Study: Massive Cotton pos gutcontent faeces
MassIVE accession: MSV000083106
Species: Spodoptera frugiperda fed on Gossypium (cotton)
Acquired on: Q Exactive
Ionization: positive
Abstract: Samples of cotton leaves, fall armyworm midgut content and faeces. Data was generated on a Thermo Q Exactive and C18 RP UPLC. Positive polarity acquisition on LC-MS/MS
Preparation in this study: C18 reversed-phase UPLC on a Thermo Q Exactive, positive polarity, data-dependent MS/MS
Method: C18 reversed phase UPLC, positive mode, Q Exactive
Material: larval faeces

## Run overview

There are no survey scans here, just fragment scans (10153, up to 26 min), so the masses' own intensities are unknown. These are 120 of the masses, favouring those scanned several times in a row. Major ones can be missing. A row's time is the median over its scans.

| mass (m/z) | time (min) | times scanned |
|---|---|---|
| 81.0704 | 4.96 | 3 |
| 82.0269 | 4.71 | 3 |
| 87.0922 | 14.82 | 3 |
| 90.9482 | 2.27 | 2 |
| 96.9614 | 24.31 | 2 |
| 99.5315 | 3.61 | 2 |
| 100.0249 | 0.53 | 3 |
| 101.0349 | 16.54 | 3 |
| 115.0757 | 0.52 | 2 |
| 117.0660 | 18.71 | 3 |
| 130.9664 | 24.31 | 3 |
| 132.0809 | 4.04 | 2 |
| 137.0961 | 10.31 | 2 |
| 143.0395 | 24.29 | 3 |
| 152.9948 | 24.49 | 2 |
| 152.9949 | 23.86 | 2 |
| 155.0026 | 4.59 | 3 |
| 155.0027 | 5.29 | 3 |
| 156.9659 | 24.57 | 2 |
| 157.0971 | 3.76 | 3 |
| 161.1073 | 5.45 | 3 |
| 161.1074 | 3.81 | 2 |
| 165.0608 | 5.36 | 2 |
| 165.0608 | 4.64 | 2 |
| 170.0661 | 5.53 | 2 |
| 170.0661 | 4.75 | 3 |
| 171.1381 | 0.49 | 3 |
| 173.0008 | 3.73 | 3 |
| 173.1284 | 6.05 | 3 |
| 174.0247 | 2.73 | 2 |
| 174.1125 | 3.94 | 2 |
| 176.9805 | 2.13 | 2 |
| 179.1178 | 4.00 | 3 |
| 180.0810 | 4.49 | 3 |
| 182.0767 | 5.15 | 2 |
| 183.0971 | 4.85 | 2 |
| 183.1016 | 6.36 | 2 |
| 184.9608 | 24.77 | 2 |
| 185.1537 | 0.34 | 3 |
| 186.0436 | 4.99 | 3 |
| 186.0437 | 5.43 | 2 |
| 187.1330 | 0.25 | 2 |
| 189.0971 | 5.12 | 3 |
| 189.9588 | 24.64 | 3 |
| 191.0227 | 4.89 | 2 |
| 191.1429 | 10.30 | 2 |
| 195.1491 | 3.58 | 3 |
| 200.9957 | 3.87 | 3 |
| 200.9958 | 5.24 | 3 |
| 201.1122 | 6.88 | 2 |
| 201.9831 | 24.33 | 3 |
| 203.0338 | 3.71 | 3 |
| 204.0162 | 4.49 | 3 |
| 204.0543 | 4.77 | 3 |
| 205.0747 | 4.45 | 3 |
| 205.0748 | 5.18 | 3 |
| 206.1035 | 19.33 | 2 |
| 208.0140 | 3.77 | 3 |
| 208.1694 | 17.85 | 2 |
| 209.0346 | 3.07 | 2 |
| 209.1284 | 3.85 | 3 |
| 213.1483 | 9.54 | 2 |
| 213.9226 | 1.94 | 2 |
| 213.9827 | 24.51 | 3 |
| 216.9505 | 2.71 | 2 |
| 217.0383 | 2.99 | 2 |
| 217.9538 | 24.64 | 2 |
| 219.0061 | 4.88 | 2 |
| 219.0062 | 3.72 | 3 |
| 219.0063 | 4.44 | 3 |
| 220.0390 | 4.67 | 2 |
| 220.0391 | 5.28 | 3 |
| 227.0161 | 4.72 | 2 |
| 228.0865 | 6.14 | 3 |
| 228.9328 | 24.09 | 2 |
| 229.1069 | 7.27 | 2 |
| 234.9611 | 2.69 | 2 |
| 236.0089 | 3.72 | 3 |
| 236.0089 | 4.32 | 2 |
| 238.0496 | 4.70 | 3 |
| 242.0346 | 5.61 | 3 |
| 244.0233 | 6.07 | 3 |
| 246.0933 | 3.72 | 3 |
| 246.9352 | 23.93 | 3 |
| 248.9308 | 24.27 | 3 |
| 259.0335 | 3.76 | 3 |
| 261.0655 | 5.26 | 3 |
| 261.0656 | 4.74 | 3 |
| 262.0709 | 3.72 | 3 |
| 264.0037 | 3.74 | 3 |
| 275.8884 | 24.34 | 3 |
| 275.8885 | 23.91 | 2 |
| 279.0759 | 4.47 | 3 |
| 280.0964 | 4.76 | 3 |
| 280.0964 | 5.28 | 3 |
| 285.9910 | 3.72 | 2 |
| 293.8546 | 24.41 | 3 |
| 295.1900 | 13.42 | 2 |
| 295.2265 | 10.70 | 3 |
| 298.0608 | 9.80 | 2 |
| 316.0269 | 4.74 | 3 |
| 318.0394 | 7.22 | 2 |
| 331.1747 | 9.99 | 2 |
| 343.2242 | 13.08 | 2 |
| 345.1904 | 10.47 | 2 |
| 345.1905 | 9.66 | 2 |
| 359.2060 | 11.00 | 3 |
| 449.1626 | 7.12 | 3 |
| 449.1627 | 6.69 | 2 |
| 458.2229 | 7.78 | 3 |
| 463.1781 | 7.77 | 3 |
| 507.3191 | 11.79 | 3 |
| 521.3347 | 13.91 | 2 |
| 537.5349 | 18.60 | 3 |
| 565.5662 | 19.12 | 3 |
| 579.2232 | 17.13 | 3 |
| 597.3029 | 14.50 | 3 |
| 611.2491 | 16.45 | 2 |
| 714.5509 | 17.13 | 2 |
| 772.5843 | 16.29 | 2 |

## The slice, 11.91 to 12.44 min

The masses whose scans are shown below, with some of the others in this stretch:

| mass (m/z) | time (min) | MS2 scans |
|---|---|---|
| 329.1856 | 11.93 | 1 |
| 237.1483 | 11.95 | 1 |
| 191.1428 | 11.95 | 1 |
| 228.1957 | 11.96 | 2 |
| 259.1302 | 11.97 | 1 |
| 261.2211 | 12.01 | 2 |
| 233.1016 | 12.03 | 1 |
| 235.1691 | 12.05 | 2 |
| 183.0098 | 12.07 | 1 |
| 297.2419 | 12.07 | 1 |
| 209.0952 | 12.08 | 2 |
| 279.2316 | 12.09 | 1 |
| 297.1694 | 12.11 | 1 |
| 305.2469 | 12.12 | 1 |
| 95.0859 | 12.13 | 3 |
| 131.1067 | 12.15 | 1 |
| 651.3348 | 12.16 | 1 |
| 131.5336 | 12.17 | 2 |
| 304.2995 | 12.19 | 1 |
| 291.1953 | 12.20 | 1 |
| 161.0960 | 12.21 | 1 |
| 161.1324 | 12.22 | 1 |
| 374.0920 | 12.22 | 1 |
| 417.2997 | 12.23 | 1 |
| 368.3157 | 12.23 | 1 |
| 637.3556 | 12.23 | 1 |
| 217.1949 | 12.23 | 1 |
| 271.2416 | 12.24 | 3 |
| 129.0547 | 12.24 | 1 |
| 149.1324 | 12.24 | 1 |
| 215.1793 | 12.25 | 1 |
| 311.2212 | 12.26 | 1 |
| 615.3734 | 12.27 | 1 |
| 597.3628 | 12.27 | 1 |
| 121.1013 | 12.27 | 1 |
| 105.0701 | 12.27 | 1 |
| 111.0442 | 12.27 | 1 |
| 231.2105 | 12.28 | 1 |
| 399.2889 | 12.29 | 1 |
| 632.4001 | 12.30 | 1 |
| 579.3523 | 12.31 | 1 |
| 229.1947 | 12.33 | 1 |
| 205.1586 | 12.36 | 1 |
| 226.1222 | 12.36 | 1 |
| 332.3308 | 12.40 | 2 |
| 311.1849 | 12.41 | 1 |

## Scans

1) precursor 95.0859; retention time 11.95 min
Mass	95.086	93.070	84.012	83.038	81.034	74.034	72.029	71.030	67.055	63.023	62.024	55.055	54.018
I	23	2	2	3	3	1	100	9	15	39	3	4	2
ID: Losses from the precursor: C2H4 to 67.055. By mass alone: 67.055 C5H7+. Formula: undetermined. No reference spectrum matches.

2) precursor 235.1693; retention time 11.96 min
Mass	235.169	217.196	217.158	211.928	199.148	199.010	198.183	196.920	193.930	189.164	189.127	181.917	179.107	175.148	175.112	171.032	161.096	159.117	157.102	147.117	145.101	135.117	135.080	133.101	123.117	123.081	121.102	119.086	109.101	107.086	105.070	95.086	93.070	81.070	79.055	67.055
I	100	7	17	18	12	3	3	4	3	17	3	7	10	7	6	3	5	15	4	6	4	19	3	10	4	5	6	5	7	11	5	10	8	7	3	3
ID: The ion is C15H23O2+. May be an in-source fragment. Estimated probability 1.00.
Fragment ions: m/z 67.055 C5H7+ | m/z 79.055 C6H7+ | m/z 81.070 C6H9+ | m/z 93.070 C7H9+ | m/z 95.086 C7H11+ | m/z 105.070 C8H9+ | m/z 107.086 C8H11+ | m/z 109.101 C8H13+ | m/z 119.086 C9H11+ | m/z 121.102 C9H13+ | m/z 123.081 C8H11O+ | m/z 123.117 C9H15+ | m/z 133.101 C10H13+ | m/z 135.080 C9H11O+ | m/z 135.117 C10H15+ | m/z 145.101 C11H13+ loss of C4H10O2 | m/z 147.117 C11H15+ loss of C4H8O2 | m/z 157.102 C12H13+ | m/z 159.117 C12H15+ loss of C3H8O2 | m/z 161.096 C11H13O+ loss of C4H10O | m/z 175.112 C12H15O+ loss of C3H8O | m/z 175.148 C13H19+ loss of C2H4O2 | m/z 179.107 C11H15O2+ loss of C4H8 | m/z 189.127 C13H17O+ loss of C2H6O | m/z 189.164 C14H21+ loss of CH2O2 | m/z 199.148 C15H19+ loss of 2 H2O | m/z 217.158 C15H21O+ loss of H2O | m/z 235.169 C15H23O2+ precursor

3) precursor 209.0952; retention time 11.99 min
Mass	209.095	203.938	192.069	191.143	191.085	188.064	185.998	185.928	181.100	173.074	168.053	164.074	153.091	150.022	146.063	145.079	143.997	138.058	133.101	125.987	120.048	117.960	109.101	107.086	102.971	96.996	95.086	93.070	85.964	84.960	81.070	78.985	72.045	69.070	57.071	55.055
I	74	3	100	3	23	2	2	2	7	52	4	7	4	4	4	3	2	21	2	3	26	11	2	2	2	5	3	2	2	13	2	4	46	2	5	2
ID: Best ion formula, uncertain: C7H17N2O3S+. The call may need more than this one scan. Estimated probability 0.82.
Fragment ions: m/z 57.071 C4H9+ | m/z 72.045 C3H6NO+ | m/z 78.985 CH3O2S+ | m/z 96.996 CH5O3S+ | m/z 120.048 C4H10NOS+ loss of C3H7NO2 | m/z 138.058 C4H12NO2S+ loss of C3H5NO | m/z 146.063 C6H12NOS+ loss of CH5NO2 | m/z 150.022 C4H8NO3S+ loss of C3H9N | m/z 164.074 C6H14NO2S+ loss of CH3NO | m/z 173.074 C7H13N2OS+ loss of 2 H2O | m/z 181.100 C6H17N2O2S+ loss of CO | m/z 191.085 C7H15N2O2S+ loss of H2O | m/z 192.069 C7H14NO3S+ loss of NH3 | m/z 209.095 C7H17N2O3S+ precursor

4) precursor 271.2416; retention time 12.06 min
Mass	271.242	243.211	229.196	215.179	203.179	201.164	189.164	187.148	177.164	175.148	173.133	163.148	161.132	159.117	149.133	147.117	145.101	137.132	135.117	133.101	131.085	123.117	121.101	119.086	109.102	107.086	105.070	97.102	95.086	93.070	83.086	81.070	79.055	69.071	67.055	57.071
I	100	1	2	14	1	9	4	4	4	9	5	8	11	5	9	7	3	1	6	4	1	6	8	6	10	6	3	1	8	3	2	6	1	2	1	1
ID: The ion is C20H31+. Estimated probability 1.00.
Fragment ions: m/z 57.071 C4H9+ | m/z 67.055 C5H7+ | m/z 69.071 C5H9+ | m/z 79.055 C6H7+ | m/z 81.070 C6H9+ | m/z 83.086 C6H11+ | m/z 93.070 C7H9+ | m/z 95.086 C7H11+ | m/z 97.102 C7H13+ | m/z 105.070 C8H9+ | m/z 107.086 C8H11+ | m/z 109.102 C8H13+ | m/z 119.086 C9H11+ | m/z 121.101 C9H13+ | m/z 123.117 C9H15+ | m/z 131.085 C10H11+ | m/z 133.101 C10H13+ | m/z 135.117 C10H15+ | m/z 137.132 C10H17+ | m/z 145.101 C11H13+ | m/z 147.117 C11H15+ | m/z 149.133 C11H17+ | m/z 159.117 C12H15+ | m/z 161.132 C12H17+ | m/z 163.148 C12H19+ | m/z 173.133 C13H17+ loss of C7H14 | m/z 175.148 C13H19+ loss of C7H12 | m/z 177.164 C13H21+ loss of C7H10 | m/z 187.148 C14H19+ loss of C6H12 | m/z 189.164 C14H21+ loss of C6H10 | m/z 201.164 C15H21+ loss of C5H10 | m/z 215.179 C16H23+ loss of C4H8 | m/z 229.196 C17H25+ loss of C3H6 | m/z 243.211 C18H27+ loss of C2H4 | m/z 271.242 C20H31+ precursor

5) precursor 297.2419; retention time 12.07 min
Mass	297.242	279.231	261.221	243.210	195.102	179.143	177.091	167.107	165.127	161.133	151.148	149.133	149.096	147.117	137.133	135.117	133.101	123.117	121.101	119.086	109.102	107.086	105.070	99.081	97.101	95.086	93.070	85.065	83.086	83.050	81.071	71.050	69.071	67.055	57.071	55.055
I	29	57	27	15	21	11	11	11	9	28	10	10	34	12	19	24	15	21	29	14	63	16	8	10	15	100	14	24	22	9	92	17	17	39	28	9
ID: The ion is C18H33O3+. Estimated probability 1.00.
Fragment ions: m/z 55.055 C4H7+ | m/z 57.071 C4H9+ | m/z 67.055 C5H7+ | m/z 69.071 C5H9+ | m/z 71.050 C4H7O+ | m/z 81.071 C6H9+ | m/z 83.050 C5H7O+ | m/z 83.086 C6H11+ | m/z 85.065 C5H9O+ | m/z 93.070 C7H9+ | m/z 95.086 C7H11+ | m/z 97.101 C7H13+ | m/z 99.081 C6H11O+ | m/z 105.070 C8H9+ | m/z 107.086 C8H11+ | m/z 109.102 C8H13+ | m/z 119.086 C9H11+ | m/z 121.101 C9H13+ | m/z 123.117 C9H15+ | m/z 133.101 C10H13+ | m/z 135.117 C10H15+ | m/z 137.133 C10H17+ | m/z 147.117 C11H15+ | m/z 149.096 C10H13O+ | m/z 149.133 C11H17+ | m/z 151.148 C11H19+ | m/z 161.133 C12H17+ | m/z 165.127 C11H17O+ | m/z 167.107 C10H15O2+ | m/z 179.143 C12H19O+ | m/z 297.242 C18H33O3+ precursor

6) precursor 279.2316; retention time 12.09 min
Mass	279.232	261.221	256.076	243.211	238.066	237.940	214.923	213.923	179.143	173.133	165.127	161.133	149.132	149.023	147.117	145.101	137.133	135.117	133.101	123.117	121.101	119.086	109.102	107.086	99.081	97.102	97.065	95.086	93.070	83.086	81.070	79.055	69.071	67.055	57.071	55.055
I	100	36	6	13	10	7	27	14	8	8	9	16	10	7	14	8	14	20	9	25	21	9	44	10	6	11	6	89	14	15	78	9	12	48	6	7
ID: The ion is C18H31O2+. Estimated probability 1.00. Class: Fatty Acyls.
Fragment ions: m/z 55.055 C4H7+ | m/z 57.071 C4H9+ | m/z 67.055 C5H7+ | m/z 69.071 C5H9+ | m/z 79.055 C6H7+ | m/z 81.070 C6H9+ | m/z 83.086 C6H11+ | m/z 93.070 C7H9+ | m/z 95.086 C7H11+ | m/z 97.065 C6H9O+ | m/z 97.102 C7H13+ | m/z 99.081 C6H11O+ | m/z 107.086 C8H11+ | m/z 109.102 C8H13+ | m/z 119.086 C9H11+ | m/z 121.101 C9H13+ | m/z 123.117 C9H15+ | m/z 133.101 C10H13+ | m/z 135.117 C10H15+ | m/z 137.133 C10H17+ | m/z 145.101 C11H13+ | m/z 147.117 C11H15+ | m/z 149.132 C11H17+ | m/z 161.133 C12H17+ | m/z 165.127 C11H17O+ | m/z 179.143 C12H19O+ | m/z 243.211 C18H27+ loss of 2 H2O | m/z 261.221 C18H29O+ loss of H2O | m/z 279.232 C18H31O2+ precursor

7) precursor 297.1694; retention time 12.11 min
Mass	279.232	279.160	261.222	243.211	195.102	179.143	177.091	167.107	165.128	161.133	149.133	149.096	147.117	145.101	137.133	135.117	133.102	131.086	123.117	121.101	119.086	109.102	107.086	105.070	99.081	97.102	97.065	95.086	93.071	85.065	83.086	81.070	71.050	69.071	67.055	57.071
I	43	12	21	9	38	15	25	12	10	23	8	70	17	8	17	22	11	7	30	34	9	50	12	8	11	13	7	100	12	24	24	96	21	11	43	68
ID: Ion C16H25O5+, likely [M+H]+ of C16H24O5; structure open. Estimated probability 0.78.
Fragment ions: m/z 57.071 C4H9+ | m/z 67.055 C5H7+ | m/z 69.071 C5H9+ | m/z 71.050 C4H7O+ | m/z 81.070 C6H9+ | m/z 83.086 C6H11+ | m/z 85.065 C5H9O+ | m/z 93.071 C7H9+ | m/z 95.086 C7H11+ | m/z 97.065 C6H9O+ | m/z 97.102 C7H13+ | m/z 99.081 C6H11O+ | m/z 105.070 C8H9+ | m/z 107.086 C8H11+ | m/z 109.102 C8H13+ | m/z 119.086 C9H11+ | m/z 121.101 C9H13+ | m/z 123.117 C9H15+ | m/z 131.086 C10H11+ | m/z 133.102 C10H13+ | m/z 135.117 C10H15+ | m/z 137.133 C10H17+ | m/z 145.101 C11H13+ | m/z 147.117 C11H15+ | m/z 149.096 C10H13O+ | m/z 149.133 C11H17+ | m/z 161.133 C12H17+ | m/z 165.128 C11H17O+ | m/z 167.107 C10H15O2+ | m/z 177.091 C11H13O2+ | m/z 179.143 C12H19O+ | m/z 195.102 C11H15O3+ | m/z 279.160 C16H23O4+ loss of H2O

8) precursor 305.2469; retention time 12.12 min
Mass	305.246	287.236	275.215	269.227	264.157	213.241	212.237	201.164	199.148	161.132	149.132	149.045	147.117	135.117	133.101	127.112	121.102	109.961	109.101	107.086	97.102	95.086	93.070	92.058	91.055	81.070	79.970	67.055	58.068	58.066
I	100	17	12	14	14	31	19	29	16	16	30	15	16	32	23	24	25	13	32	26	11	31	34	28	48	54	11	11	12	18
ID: The ion is C20H33O2+. Estimated probability 1.00.
Fragment ions: m/z 67.055 C5H7+ | m/z 81.070 C6H9+ | m/z 91.055 C7H7+ | m/z 93.070 C7H9+ | m/z 95.086 C7H11+ | m/z 97.102 C7H13+ | m/z 107.086 C8H11+ | m/z 109.101 C8H13+ | m/z 121.102 C9H13+ | m/z 127.112 C8H15O+ | m/z 133.101 C10H13+ | m/z 135.117 C10H15+ | m/z 147.117 C11H15+ | m/z 149.132 C11H17+ | m/z 161.132 C12H17+ | m/z 201.164 C15H21+ | m/z 269.227 C20H29+ loss of 2 H2O | m/z 305.246 C20H33O2+ precursor

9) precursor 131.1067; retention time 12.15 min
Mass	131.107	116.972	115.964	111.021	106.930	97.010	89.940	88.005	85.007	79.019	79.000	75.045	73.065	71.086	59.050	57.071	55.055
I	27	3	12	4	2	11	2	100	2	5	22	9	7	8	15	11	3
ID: Ion C7H15O2+, likely [M+H]+ of C7H14O2; structure open. Some main peaks are unassigned, so the spectrum may be mixed.

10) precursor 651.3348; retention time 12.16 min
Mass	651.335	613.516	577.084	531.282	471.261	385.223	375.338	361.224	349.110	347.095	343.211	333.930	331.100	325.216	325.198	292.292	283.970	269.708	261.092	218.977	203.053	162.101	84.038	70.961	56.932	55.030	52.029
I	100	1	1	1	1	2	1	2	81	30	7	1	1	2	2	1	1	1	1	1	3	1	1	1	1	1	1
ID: Ranked ion formulas (unconfirmed): C32H52NaO12+ 0.25. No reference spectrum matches.

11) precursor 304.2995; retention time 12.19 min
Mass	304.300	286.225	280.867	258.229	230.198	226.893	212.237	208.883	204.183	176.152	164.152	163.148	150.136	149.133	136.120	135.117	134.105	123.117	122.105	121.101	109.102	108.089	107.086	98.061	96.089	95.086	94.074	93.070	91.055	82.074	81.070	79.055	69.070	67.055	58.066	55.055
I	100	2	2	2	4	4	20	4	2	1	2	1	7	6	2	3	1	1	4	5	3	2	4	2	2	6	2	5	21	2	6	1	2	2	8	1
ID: The ion is C21H38N+. Estimated probability 0.99. Class: Benzene and substituted derivatives.
Fragment ions: m/z 55.055 C4H7+ | m/z 58.066 C3H8N+ | m/z 67.055 C5H7+ | m/z 69.070 C5H9+ | m/z 79.055 C6H7+ | m/z 81.070 C6H9+ | m/z 91.055 C7H7+ | m/z 93.070 C7H9+ | m/z 95.086 C7H11+ | m/z 107.086 C8H11+ | m/z 109.102 C8H13+ | m/z 121.101 C9H13+ | m/z 123.117 C9H15+ | m/z 135.117 C10H15+ | m/z 149.133 C11H17+ | m/z 163.148 C12H19+ | m/z 212.237 C14H30N+ loss of C7H8 | m/z 304.300 C21H38N+ precursor

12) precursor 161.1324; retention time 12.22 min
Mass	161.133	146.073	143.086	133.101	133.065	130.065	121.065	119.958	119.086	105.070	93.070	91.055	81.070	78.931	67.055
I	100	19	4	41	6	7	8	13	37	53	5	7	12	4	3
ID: The ion is C12H17+. Estimated probability 1.00.
Fragment ions: m/z 67.055 C5H7+ loss of C7H10 | m/z 81.070 C6H9+ loss of C6H8 | m/z 91.055 C7H7+ loss of C5H10 | m/z 93.070 C7H9+ loss of C5H8 | m/z 105.070 C8H9+ loss of C4H8 | m/z 119.086 C9H11+ loss of C3H6 | m/z 133.101 C10H13+ loss of C2H4 | m/z 161.133 C12H17+ precursor

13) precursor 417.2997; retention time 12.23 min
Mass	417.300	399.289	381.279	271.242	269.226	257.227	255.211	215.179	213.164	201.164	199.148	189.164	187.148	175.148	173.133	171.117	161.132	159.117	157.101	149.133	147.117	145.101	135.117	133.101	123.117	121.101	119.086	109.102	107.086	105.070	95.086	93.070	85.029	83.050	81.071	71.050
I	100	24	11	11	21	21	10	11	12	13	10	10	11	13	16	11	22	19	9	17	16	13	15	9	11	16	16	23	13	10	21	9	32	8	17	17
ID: The ion is C26H41O4+. Estimated probability 0.99.
Fragment ions: m/z 71.050 C4H7O+ | m/z 81.071 C6H9+ | m/z 83.050 C5H7O+ | m/z 85.029 C4H5O2+ | m/z 93.070 C7H9+ | m/z 95.086 C7H11+ | m/z 105.070 C8H9+ | m/z 107.086 C8H11+ | m/z 109.102 C8H13+ | m/z 119.086 C9H11+ | m/z 121.101 C9H13+ | m/z 123.117 C9H15+ | m/z 133.101 C10H13+ | m/z 135.117 C10H15+ | m/z 145.101 C11H13+ | m/z 147.117 C11H15+ | m/z 149.133 C11H17+ | m/z 157.101 C12H13+ | m/z 159.117 C12H15+ | m/z 161.132 C12H17+ | m/z 171.117 C13H15+ | m/z 173.133 C13H17+ | m/z 175.148 C13H19+ | m/z 187.148 C14H19+ | m/z 189.164 C14H21+ | m/z 199.148 C15H19+ | m/z 201.164 C15H21+ | m/z 213.164 C16H21+ | m/z 215.179 C16H23+ | m/z 255.211 C19H27+ | m/z 257.227 C19H29+ | m/z 269.226 C20H29+ | m/z 271.242 C20H31+ | m/z 381.279 C26H37O2+ loss of 2 H2O | m/z 417.300 C26H41O4+ precursor

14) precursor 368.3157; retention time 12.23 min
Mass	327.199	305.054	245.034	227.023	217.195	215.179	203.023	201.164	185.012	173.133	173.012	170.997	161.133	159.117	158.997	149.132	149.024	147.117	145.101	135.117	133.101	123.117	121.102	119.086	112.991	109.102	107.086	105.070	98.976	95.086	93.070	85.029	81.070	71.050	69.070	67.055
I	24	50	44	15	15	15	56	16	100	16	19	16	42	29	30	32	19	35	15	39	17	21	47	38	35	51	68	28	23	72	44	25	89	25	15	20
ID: Best ion formula, uncertain: C22H42NO3+. The call may need more than this one scan. Estimated probability 0.61.
Fragment ions: m/z 67.055 C5H7+ | m/z 69.070 C5H9+ | m/z 71.050 C4H7O+ | m/z 81.070 C6H9+ | m/z 85.029 C4H5O2+ | m/z 93.070 C7H9+ | m/z 95.086 C7H11+ | m/z 105.070 C8H9+ | m/z 107.086 C8H11+ | m/z 109.102 C8H13+ | m/z 119.086 C9H11+ | m/z 121.102 C9H13+ | m/z 123.117 C9H15+ | m/z 133.101 C10H13+ | m/z 135.117 C10H15+ | m/z 145.101 C11H13+ | m/z 147.117 C11H15+ | m/z 149.132 C11H17+ | m/z 159.117 C12H15+ | m/z 161.133 C12H17+ | m/z 173.133 C13H17+ | m/z 201.164 C15H21+

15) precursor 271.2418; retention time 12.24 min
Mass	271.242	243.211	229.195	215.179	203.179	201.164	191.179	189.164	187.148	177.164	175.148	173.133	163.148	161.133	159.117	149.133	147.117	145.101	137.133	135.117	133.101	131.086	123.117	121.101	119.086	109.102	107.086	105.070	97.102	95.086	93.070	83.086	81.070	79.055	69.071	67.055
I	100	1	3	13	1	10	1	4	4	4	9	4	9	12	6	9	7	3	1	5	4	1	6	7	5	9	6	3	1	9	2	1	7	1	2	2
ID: The ion is C20H31+. Estimated probability 1.00.
Fragment ions: m/z 67.055 C5H7+ | m/z 69.071 C5H9+ | m/z 81.070 C6H9+ | m/z 83.086 C6H11+ | m/z 93.070 C7H9+ | m/z 95.086 C7H11+ | m/z 97.102 C7H13+ | m/z 105.070 C8H9+ | m/z 107.086 C8H11+ | m/z 109.102 C8H13+ | m/z 119.086 C9H11+ | m/z 121.101 C9H13+ | m/z 123.117 C9H15+ | m/z 131.086 C10H11+ | m/z 133.101 C10H13+ | m/z 135.117 C10H15+ | m/z 137.133 C10H17+ | m/z 145.101 C11H13+ | m/z 147.117 C11H15+ | m/z 149.133 C11H17+ | m/z 159.117 C12H15+ | m/z 161.133 C12H17+ | m/z 163.148 C12H19+ | m/z 173.133 C13H17+ loss of C7H14 | m/z 175.148 C13H19+ loss of C7H12 | m/z 177.164 C13H21+ loss of C7H10 | m/z 187.148 C14H19+ loss of C6H12 | m/z 189.164 C14H21+ loss of C6H10 | m/z 191.179 C14H23+ loss of C6H8 | m/z 201.164 C15H21+ loss of C5H10 | m/z 203.179 C15H23+ loss of C5H8 | m/z 215.179 C16H23+ loss of C4H8 | m/z 229.195 C17H25+ loss of C3H6 | m/z 243.211 C18H27+ loss of C2H4 | m/z 271.242 C20H31+ precursor

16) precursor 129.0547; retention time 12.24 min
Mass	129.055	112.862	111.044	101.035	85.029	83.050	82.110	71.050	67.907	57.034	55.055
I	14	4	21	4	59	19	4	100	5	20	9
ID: The ion is C6H9O3+. Estimated probability 1.00.
Fragment ions: m/z 55.055 C4H7+ loss of C2H2O3 | m/z 57.034 C3H5O+ loss of C3H4O2 | m/z 71.050 C4H7O+ loss of C2H2O2 | m/z 83.050 C5H7O+ loss of CH2O2 | m/z 85.029 C4H5O2+ loss of C2H4O | m/z 111.044 C6H7O2+ loss of H2O | m/z 129.055 C6H9O3+ precursor

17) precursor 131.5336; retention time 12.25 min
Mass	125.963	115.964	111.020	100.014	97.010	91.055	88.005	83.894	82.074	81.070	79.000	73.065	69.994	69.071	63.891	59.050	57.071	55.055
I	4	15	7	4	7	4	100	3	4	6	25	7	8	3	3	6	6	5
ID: Formula: undetermined. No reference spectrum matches.

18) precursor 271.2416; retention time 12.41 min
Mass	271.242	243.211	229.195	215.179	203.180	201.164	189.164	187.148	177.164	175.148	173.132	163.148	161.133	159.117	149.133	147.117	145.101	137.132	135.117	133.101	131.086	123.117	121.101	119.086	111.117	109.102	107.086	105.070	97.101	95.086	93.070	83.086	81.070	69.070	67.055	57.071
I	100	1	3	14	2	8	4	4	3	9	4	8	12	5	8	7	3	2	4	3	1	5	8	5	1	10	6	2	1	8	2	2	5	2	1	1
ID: The ion is C20H31+. Estimated probability 1.00.
Fragment ions: m/z 67.055 C5H7+ | m/z 69.070 C5H9+ | m/z 81.070 C6H9+ | m/z 83.086 C6H11+ | m/z 93.070 C7H9+ | m/z 95.086 C7H11+ | m/z 97.101 C7H13+ | m/z 105.070 C8H9+ | m/z 107.086 C8H11+ | m/z 109.102 C8H13+ | m/z 111.117 C8H15+ | m/z 119.086 C9H11+ | m/z 121.101 C9H13+ | m/z 123.117 C9H15+ | m/z 131.086 C10H11+ | m/z 133.101 C10H13+ | m/z 135.117 C10H15+ | m/z 137.132 C10H17+ | m/z 145.101 C11H13+ | m/z 147.117 C11H15+ | m/z 149.133 C11H17+ | m/z 159.117 C12H15+ | m/z 161.133 C12H17+ | m/z 163.148 C12H19+ | m/z 173.132 C13H17+ loss of C7H14 | m/z 175.148 C13H19+ loss of C7H12 | m/z 177.164 C13H21+ loss of C7H10 | m/z 187.148 C14H19+ loss of C6H12 | m/z 189.164 C14H21+ loss of C6H10 | m/z 201.164 C15H21+ loss of C5H10 | m/z 203.180 C15H23+ loss of C5H8 | m/z 215.179 C16H23+ loss of C4H8 | m/z 229.195 C17H25+ loss of C3H6 | m/z 243.211 C18H27+ loss of C2H4 | m/z 271.242 C20H31+ precursor

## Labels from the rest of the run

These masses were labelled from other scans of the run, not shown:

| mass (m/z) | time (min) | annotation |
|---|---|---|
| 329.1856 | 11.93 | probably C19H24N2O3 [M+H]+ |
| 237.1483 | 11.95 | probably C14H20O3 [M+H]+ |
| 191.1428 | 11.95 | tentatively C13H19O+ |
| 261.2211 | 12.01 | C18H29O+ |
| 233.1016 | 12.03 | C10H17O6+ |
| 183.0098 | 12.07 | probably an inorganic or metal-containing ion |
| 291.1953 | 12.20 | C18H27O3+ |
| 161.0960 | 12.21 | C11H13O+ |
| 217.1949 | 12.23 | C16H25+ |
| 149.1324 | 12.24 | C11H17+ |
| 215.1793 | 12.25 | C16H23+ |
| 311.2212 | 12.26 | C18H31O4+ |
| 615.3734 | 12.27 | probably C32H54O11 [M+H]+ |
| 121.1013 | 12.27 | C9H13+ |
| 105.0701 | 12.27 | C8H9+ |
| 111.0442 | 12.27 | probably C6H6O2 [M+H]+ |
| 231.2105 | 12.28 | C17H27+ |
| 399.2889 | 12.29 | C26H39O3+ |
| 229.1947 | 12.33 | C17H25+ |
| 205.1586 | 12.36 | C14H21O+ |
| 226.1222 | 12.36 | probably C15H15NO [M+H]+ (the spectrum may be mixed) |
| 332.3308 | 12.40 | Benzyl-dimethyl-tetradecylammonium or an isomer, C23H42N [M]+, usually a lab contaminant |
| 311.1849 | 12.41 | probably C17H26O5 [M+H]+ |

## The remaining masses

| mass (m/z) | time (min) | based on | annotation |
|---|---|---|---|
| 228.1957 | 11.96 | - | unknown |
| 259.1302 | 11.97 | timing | probably [M+Na]+ of the molecule that gives 237.1483 (C14H20O3) |
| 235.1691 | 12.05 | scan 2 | C15H23O2+ |
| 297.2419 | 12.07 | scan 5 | C18H33O3+ |
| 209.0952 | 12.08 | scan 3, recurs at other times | tentatively C7H17N2O3S+ (perhaps background, or a peak's tail) |
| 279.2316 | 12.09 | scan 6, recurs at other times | C18H31O2+ (perhaps background, or a peak's tail) |
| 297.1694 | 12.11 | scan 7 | probably C16H24O5 [M+H]+ |
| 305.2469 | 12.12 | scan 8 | C20H33O2+ |
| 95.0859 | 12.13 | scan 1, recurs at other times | unknown (perhaps background, or a peak's tail) |
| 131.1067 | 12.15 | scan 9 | probably C7H14O2 [M+H]+ (the spectrum may be mixed) |
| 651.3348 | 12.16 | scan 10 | unknown |
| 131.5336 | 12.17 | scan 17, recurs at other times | unknown (perhaps background, or a peak's tail) |
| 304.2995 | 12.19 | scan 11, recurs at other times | C21H38N+ (perhaps background, or a peak's tail) |
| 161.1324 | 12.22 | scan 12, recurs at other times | C12H17+ (perhaps background, or a peak's tail) |
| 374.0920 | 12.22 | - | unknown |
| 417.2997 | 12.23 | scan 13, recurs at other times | C26H41O4+ (perhaps background, or a peak's tail) |
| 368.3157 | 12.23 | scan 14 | tentatively C22H42NO3+ |
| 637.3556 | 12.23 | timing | probably [M+Na]+ of the molecule that gives 615.3734 (C32H54O11) |
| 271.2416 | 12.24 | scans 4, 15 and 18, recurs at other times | C20H31+ (perhaps background, or a peak's tail) |
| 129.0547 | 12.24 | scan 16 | C6H9O3+ |
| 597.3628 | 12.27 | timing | probably [M+H-H2O]+ of the molecule that gives 615.3734 (C32H54O11) |
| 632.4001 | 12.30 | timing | probably [M+NH4]+ of the molecule that gives 615.3734 (C32H54O11) |
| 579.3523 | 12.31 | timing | probably [M+H-2H2O]+ of the molecule that gives 615.3734 (C32H54O11) |

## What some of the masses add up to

- At 11.95 min, 2 masses probably come from one molecule, C14H20O3: 237.1483 [M+H]+ and 259.1302 [M+Na]+.
- At 12.27 min, 5 masses probably come from one molecule, C32H54O11: 615.3734 [M+H]+, 637.3556 [M+Na]+, 632.4001 [M+NH4]+, 597.3628 [M+H-H2O]+ and 579.3523 [M+H-2H2O]+.